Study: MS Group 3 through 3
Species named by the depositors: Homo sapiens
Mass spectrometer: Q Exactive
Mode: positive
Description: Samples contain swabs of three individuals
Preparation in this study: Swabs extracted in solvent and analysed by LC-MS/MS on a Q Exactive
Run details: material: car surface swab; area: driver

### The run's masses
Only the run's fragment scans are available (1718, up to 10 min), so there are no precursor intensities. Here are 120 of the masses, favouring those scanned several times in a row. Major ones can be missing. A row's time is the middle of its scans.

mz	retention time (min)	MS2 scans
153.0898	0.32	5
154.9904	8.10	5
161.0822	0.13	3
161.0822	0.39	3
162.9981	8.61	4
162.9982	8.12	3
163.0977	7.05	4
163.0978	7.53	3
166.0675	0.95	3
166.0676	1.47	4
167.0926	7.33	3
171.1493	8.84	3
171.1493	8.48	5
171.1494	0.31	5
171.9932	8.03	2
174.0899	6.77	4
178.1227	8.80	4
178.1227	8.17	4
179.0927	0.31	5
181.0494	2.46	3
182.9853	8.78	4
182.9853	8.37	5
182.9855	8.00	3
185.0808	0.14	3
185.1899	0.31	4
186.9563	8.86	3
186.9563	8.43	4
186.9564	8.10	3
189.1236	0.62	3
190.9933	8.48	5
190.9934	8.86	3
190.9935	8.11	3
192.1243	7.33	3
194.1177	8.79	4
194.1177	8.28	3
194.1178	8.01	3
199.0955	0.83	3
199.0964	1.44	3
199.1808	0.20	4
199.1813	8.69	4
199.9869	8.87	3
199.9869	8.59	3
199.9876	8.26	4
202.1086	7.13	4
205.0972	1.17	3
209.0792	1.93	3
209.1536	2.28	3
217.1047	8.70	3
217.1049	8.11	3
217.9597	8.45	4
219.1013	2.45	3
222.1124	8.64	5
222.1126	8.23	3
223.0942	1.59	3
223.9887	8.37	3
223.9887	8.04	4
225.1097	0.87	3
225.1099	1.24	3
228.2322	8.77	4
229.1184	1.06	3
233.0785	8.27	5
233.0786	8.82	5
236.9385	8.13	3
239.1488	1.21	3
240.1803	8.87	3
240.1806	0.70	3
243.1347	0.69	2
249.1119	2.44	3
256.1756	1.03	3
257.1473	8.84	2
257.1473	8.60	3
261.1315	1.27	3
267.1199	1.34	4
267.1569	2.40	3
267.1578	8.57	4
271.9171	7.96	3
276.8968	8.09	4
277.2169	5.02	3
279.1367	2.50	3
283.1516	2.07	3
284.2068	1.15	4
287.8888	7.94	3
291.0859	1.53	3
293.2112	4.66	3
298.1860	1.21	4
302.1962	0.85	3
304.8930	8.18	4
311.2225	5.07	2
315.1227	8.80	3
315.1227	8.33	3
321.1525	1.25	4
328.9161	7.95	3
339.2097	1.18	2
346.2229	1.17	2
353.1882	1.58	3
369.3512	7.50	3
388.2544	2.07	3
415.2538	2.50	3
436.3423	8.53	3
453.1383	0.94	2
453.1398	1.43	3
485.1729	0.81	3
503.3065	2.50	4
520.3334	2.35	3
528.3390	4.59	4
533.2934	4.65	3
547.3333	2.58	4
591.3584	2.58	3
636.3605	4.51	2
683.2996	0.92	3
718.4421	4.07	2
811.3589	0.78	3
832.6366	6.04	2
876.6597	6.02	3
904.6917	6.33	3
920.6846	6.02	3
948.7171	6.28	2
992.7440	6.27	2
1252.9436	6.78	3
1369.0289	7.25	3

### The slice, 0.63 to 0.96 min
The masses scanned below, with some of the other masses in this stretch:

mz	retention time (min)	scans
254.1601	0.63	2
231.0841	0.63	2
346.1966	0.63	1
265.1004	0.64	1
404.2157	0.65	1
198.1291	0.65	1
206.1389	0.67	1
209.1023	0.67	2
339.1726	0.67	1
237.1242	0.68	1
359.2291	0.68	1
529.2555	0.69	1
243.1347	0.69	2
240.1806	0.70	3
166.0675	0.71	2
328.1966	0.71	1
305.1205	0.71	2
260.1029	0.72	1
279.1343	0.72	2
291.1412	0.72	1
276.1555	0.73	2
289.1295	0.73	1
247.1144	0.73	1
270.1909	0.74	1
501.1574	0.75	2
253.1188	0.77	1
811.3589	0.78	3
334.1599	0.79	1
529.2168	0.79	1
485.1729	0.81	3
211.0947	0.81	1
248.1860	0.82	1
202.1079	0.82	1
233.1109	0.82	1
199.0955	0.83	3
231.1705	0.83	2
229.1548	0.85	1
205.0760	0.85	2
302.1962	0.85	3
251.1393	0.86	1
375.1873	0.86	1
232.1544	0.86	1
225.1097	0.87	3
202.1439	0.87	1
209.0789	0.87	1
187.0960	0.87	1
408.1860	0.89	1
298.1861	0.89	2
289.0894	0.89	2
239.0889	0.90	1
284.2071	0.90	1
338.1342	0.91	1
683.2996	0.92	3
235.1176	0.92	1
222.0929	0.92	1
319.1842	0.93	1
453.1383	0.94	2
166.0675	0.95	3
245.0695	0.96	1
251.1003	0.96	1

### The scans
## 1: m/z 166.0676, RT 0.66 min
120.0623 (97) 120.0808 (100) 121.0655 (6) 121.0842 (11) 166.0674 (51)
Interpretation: Losses from the precursor: CH2O2 to 120.0623. By mass alone: 120.0808 C8H10N+. Possible markers: 120.0808 (phenylalanine immonium).

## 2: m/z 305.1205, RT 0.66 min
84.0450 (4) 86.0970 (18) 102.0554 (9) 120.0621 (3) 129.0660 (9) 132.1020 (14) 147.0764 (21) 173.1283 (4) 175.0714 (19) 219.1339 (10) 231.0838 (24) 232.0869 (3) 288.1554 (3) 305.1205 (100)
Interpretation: By mass alone: 147.0764 C5H11N2O3+, 132.1020 C6H14NO2+, 129.0660 C5H9N2O2+, 102.0554 C4H8NO2+, 86.0970 C5H12N+. Possible markers: 86.0970 (leucine or isoleucine immonium).

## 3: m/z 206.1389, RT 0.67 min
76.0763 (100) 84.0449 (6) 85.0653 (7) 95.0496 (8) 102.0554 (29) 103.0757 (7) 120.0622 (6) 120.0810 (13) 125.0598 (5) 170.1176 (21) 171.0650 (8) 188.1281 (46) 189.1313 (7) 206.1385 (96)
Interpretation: Assigned product ions: 188.1281 C9H18NO3+, 170.1176 C9H16NO2+, 102.0554 C4H8NO2+, 95.0496 C6H7O+, 85.0653 C5H9O+, 76.0763 C3H10NO+. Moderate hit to Dexpanthenol, CC(C)(CO)C(O)C(=O)NCCCO; C9H19NO4 as [M+H]+. The formula is firmer than the structure.

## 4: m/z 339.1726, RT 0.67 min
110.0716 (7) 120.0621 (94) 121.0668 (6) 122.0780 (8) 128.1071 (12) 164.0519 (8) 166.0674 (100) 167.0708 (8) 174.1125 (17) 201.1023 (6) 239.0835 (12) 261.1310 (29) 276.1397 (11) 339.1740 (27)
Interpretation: By mass alone: 128.1071 C7H14NO+.

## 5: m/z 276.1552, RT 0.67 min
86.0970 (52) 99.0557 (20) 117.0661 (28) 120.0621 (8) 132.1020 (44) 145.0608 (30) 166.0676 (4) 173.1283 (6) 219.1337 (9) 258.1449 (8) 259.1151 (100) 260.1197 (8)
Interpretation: Assigned ions: 219.1337 C9H19N2O4+, 145.0608 C5H9N2O3+, 132.1020 C6H14NO2+, 117.0661 C4H9N2O2+, 99.0557 C4H7N2O+, 86.0970 C5H12N+. C11H22N3O5+; most likely C11H21N3O5 as [M+H]+. No structure assigned. (p = 0.97) Class: Carboxylic acids and derivatives.

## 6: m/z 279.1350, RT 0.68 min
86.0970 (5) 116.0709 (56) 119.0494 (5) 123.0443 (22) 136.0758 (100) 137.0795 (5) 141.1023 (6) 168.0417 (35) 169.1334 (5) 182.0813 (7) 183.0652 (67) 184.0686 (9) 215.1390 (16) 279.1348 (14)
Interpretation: Fragments: 183.0652 C9H11O4+, 136.0758 C8H10NO+. [M+H]+ of C14H18N2O4; a weak lead is tyrosyl-proline, NC(Cc1ccc(O)cc1)C(=O)N1CCCC1C(=O)O or something close to it. (p = 0.58). Class: Carboxylic acids and derivatives.
Candidates for C14H18N2O4 [M+H]+, with the chance of each:
tyrosyl-proline, NC(Cc1ccc(O)cc1)C(=O)N1CCCC1C(=O)O 32%
something else 68%

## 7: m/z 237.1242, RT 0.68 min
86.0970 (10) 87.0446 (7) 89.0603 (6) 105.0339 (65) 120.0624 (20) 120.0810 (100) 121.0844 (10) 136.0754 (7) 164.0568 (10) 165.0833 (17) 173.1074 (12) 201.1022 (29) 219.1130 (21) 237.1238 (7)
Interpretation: Losses from the precursor: H2O to 219.1130, 2 H2O to 201.1022, CH2O2 + H2O to 173.1074. Best ion formula, uncertain: C12H17N2O3+. The call may need more than this one scan. (p = 0.54)

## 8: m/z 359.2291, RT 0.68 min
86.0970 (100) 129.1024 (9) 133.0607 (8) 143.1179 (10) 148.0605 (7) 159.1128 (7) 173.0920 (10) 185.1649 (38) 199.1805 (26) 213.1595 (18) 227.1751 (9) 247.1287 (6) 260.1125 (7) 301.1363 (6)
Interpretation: Assigned ions: 185.1649 C10H21N2O+, 86.0970 C5H12N+. C16H31N4O5+; most likely C16H30N4O5 as [M+H]+. No structure assigned. (p = 0.93) Class: Polypeptides.

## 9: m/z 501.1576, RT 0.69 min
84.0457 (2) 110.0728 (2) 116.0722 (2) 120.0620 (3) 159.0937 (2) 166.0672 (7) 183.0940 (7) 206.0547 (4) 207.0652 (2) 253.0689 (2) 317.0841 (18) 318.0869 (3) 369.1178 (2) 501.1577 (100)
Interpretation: C20H30NaO13+; most likely C20H30O13 as [M+Na]+. No structure assigned. This scan alone may not settle the call. (p = 0.90)

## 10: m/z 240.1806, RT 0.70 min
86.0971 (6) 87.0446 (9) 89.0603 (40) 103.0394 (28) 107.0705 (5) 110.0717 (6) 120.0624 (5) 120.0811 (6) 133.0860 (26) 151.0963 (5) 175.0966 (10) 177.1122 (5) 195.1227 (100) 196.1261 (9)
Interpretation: Losses from the precursor: C2H7N to 195.1227. [M+NH4]+ of C10H22O5, probably 3,6,9,12-Tetraoxatetradecan-1-ol, CCOCCOCCOCCOCCO. (p = 0.72). Class: Organooxygen compounds. This scan alone may not settle the call.
Candidates for C10H22O5 [M+NH4]+, with the chance of each:
3,6,9,12-Tetraoxatetradecan-1-ol, CCOCCOCCOCCOCCO 72%
something else 28%

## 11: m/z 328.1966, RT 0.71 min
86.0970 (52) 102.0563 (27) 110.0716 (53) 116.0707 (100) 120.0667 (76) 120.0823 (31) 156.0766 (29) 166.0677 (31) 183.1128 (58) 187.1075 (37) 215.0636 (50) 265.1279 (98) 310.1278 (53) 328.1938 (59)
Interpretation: By mass alone: 156.0766 C6H10N3O2+, 116.0707 C5H10NO2+, 86.0970 C5H12N+. Possible markers: 86.0970 (leucine or isoleucine immonium).

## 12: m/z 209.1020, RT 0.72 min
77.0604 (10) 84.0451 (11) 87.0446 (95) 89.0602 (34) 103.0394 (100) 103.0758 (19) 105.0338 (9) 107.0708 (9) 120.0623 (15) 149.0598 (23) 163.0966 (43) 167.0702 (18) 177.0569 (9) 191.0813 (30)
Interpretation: Fragments: 163.0966 C7H15O4+, 103.0758 C5H11O2+, 103.0394 C4H7O3+, 89.0602 C4H9O2+, 87.0446 C4H7O2+, 77.0604 C3H9O2+. The ion is C8H17O6+. (p = 0.97)

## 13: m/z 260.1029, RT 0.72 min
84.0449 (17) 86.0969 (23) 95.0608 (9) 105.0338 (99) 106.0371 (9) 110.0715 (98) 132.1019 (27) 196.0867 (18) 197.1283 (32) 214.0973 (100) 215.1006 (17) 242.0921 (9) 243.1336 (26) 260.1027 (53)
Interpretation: Losses from the precursor: CH2O2 to 214.0973, CH2O2 + H2O to 196.0867. [M+H]+ of C13H13N3O3, probably 2-benzamido-3-(1H-imidazol-5-yl)propanoic acid, O=C(NC(Cc1cnc[nH]1)C(=O)O)c1ccccc1. (p = 0.71). Class: Carboxylic acids and derivatives.
Candidates for C13H13N3O3 [M+H]+, with the chance of each:
2-benzamido-3-(1H-imidazol-5-yl)propanoic acid, O=C(NC(Cc1cnc[nH]1)C(=O)O)c1ccccc1 71%
something else 29%

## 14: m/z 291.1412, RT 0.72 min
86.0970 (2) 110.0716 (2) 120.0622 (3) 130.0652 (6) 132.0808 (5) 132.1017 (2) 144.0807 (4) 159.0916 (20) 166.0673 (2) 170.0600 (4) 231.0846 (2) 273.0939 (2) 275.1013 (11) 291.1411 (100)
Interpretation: By mass alone: 132.0808 C9H10N+, 86.0970 C5H12N+.

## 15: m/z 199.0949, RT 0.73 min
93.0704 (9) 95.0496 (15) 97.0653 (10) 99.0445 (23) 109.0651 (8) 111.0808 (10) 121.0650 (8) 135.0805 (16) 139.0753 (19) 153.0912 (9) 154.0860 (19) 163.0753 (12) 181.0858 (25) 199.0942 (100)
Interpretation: Losses from the precursor: H2O to 181.0858. By mass alone: 135.0805 C9H11O+, 121.0650 C8H9O+, 111.0808 C7H11O+, 109.0651 C7H9O+.

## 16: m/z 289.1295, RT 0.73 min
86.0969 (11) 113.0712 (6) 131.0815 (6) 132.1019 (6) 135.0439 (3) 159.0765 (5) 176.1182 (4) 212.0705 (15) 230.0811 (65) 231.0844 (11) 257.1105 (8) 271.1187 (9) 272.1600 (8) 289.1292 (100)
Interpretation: Fragments: 230.0811 C13H12NO3+, 212.0705 C13H10NO2+, 86.0969 C5H12N+. The ion is C14H17N4O3+. (p = 0.93)

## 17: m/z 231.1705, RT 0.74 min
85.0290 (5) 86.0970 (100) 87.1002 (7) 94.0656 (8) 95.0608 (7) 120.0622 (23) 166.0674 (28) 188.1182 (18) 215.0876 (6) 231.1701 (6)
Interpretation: Peaks explained: 95.0608 C5H7N2+, 94.0656 C6H8N+, 86.0970 C5H12N+. C11H23N2O3+; most likely C11H22N2O3 as [M+H]+. No structure assigned. (p = 0.96) Class: Carboxylic acids and derivatives.

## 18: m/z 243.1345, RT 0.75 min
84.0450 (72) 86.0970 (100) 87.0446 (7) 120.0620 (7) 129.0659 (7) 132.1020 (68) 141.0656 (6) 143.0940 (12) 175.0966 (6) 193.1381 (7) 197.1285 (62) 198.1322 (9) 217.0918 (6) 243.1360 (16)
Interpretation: Assigned product ions: 86.0970 C5H12N+, 84.0450 C4H6NO+. Level 3: related to the [M+H]+ ion of Pyroglutamylvaline, CC(C)C(NC(=O)C1CCC(=O)N1)C(=O)O, with +CH2 (+14.0157 Da). So [M+H]+ of C11H18N2O4. The link is tentative.

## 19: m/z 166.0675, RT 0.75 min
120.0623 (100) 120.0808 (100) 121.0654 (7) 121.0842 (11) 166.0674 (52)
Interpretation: Losses from the precursor: CH2O2 to 120.0623. By mass alone: 120.0808 C8H10N+. Possible markers: 120.0808 (phenylalanine immonium).

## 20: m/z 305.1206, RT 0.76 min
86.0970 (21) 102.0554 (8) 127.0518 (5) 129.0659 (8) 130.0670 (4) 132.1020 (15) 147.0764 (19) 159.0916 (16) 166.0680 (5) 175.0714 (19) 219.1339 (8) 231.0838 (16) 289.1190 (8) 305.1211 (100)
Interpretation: By mass alone: 147.0764 C5H11N2O3+, 132.1020 C6H14NO2+, 129.0659 C5H9N2O2+, 102.0554 C4H8NO2+, 86.0970 C5H12N+. Possible markers: 86.0970 (leucine or isoleucine immonium).

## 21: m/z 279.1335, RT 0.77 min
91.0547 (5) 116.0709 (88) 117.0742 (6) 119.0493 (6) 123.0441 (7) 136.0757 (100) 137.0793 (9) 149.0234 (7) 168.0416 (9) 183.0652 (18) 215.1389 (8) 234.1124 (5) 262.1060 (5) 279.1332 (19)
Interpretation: Assigned product ions: 234.1124 C13H16NO3+, 149.0234 C8H5O3+, 136.0757 C8H10NO+, 119.0493 C8H7O+, 116.0709 C5H10NO2+, 91.0547 C7H7+. C14H18N2O4, [M+H]+: tyrosyl-proline or an isomer (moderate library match). NC(Cc1ccc(O)cc1)C(=O)N1CCCC1C(=O)O

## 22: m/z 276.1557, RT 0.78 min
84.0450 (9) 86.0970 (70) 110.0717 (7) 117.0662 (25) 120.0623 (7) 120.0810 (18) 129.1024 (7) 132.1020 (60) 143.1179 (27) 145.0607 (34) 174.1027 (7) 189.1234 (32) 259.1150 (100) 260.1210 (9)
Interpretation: Fragment formulas: 189.1234 C8H17N2O3+, 145.0607 C5H9N2O3+, 143.1179 C7H15N2O+, 132.1020 C6H14NO2+, 117.0662 C4H9N2O2+, 86.0970 C5H12N+. C11H22N3O5+; most likely C11H21N3O5 as [M+H]+. No structure assigned. (p = 0.96) Class: Carboxylic acids and derivatives.

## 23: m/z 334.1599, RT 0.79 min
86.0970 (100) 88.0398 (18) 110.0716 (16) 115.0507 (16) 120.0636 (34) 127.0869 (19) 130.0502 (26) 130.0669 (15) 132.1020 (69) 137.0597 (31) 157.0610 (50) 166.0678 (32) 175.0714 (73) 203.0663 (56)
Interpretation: Peaks explained: 203.0663 C7H11N2O5+, 175.0714 C6H11N2O4+, 157.0610 C6H9N2O3+, 137.0597 C8H9O2+, 132.1020 C6H14NO2+, 86.0970 C5H12N+. C13H24N3O7+; most likely C13H23N3O7 as [M+H]+. No structure assigned. (p = 0.94).
Candidates for C13H23N3O7 [M+H]+, with the chance of each:
Ser-Asp-Leu, CC(C)CC(NC(=O)C(CC(=O)O)NC(=O)C(N)CO)C(=O)O 8%
Ser-Asp-Ile, CCC(C)C(NC(=O)C(CC(=O)O)NC(=O)C(N)CO)C(=O)O 5%
something else 87%

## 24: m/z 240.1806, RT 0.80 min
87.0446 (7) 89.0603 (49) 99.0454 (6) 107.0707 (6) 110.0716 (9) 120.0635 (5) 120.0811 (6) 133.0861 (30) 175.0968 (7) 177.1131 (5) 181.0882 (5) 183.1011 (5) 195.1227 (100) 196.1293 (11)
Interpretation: Losses from the precursor: C2H7N to 195.1227. Assigned ions: 195.1227 C8H19O5+, 89.0603 C4H9O2+. Tentatively 3,6,9,12-Tetraoxatetradecan-1-ol, CCOCCOCCOCCOCCO (C10H22O5, [M+NH4]+). (p = 0.70). Class: Organooxygen compounds.
Candidates for C10H22O5 [M+NH4]+, with the chance of each:
3,6,9,12-Tetraoxatetradecan-1-ol, CCOCCOCCOCCOCCO 70%
something else 30%

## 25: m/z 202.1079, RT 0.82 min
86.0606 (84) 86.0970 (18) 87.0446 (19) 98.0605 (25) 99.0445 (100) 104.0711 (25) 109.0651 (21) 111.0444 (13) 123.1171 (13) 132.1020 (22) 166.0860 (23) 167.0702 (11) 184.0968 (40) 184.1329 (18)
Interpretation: Peaks explained: 184.0968 C9H14NO3+, 99.0445 C5H7O2+, 86.0606 C4H8NO+. The ion is C9H16NO4+. Possibly formed in the source. (p = 1.00)

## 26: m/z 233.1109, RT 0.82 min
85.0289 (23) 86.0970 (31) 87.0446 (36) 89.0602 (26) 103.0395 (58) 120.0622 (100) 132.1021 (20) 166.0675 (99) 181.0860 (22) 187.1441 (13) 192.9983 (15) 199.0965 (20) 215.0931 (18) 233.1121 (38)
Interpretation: By mass alone: 132.1021 C6H14NO2+, 89.0602 C4H9O2+. Possible markers: 89.0602 (polyethylene glycol unit).

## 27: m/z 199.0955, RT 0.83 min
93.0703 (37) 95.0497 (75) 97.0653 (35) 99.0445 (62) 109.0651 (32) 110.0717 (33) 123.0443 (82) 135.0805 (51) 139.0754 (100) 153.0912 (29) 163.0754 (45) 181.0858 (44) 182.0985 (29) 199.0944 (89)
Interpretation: Losses from the precursor: H2O to 181.0858, 2 H2O to 163.0754, C2H4O2 to 139.0754, CH2O2 + H2O to 135.0805. By mass alone: 135.0805 C9H11O+, 123.0443 C7H7O2+, 99.0445 C5H7O2+, 95.0497 C6H7O+, 93.0703 C7H9+.

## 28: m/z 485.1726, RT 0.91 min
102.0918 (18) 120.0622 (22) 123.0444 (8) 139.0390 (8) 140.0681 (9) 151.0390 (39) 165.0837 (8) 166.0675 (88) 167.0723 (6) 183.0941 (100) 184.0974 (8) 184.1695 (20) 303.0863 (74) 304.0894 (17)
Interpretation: By mass alone: 139.0390 C7H7O3+, 123.0444 C7H7O2+, 102.0918 C5H12NO+.

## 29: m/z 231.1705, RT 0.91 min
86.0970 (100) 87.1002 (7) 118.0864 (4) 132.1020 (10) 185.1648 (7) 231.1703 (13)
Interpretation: C11H23N2O3+; most likely C11H22N2O3 as [M+H]+. No structure assigned. (p = 0.99)

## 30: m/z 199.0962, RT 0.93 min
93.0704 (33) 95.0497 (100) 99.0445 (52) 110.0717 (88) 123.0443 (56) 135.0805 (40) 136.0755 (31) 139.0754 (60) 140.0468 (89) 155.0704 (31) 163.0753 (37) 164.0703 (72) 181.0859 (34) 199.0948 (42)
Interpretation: Losses from the precursor: H2O to 181.0859, 2 H2O to 163.0753, C2H4O2 to 139.0754, CH2O2 + H2O to 135.0805. C10H15O4+; most likely C10H14O4 as [M+H]+. No structure assigned. This scan alone may not settle the call. (p = 0.81)

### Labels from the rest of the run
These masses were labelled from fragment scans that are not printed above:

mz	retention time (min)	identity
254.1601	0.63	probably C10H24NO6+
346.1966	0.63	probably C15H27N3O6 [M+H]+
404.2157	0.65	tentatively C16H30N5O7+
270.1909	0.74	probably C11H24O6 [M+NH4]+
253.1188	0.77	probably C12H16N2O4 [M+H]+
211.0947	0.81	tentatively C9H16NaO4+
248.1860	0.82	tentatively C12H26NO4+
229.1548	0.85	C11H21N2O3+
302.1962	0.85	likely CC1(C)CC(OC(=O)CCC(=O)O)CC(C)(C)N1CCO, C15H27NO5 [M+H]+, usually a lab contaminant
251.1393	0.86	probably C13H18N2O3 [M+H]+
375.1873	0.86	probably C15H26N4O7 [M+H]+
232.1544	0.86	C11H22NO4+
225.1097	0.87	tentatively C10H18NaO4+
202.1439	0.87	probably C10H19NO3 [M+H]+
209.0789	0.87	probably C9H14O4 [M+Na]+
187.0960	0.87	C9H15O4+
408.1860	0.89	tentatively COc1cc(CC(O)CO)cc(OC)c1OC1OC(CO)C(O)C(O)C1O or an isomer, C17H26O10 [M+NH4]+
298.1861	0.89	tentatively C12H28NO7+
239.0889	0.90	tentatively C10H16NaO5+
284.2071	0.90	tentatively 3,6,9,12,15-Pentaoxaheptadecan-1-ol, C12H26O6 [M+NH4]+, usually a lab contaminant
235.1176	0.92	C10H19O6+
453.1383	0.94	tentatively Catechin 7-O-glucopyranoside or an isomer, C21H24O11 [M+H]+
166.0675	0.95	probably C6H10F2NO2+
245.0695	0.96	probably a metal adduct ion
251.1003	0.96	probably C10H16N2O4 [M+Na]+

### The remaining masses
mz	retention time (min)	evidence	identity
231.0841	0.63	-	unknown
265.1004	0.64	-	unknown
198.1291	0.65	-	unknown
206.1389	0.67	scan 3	tentatively Dexpanthenol or an isomer, C9H19NO4 [M+H]+
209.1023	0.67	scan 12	C8H17O6+
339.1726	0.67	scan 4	unknown
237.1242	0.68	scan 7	tentatively C12H17N2O3+
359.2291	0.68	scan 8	probably C16H30N4O5 [M+H]+
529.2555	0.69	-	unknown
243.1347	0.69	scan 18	probably C11H18N2O4 [M+H]+
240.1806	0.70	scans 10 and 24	likely 3,6,9,12-Tetraoxatetradecan-1-ol, C10H22O5 [M+NH4]+, usually a lab contaminant
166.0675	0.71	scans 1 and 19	unknown
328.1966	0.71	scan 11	unknown
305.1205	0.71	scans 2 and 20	unknown
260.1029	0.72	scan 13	likely 2-benzamido-3-(1H-imidazol-5-yl)propanoic acid, C13H13N3O3 [M+H]+
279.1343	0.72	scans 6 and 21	tentatively tyrosyl-proline or an isomer, C14H18N2O4 [M+H]+
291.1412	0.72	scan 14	unknown
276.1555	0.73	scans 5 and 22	probably C11H21N3O5 [M+H]+
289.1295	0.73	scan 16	C14H17N4O3+
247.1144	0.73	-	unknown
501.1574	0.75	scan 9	probably C20H30O13 [M+Na]+
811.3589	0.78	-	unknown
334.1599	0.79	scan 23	probably C13H23N3O7 [M+H]+
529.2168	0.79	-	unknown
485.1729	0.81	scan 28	unknown
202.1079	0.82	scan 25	C9H16NO4+
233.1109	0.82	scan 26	unknown
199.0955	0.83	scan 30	probably C10H14O4 [M+H]+
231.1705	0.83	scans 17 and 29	probably C11H22N2O3 [M+H]+
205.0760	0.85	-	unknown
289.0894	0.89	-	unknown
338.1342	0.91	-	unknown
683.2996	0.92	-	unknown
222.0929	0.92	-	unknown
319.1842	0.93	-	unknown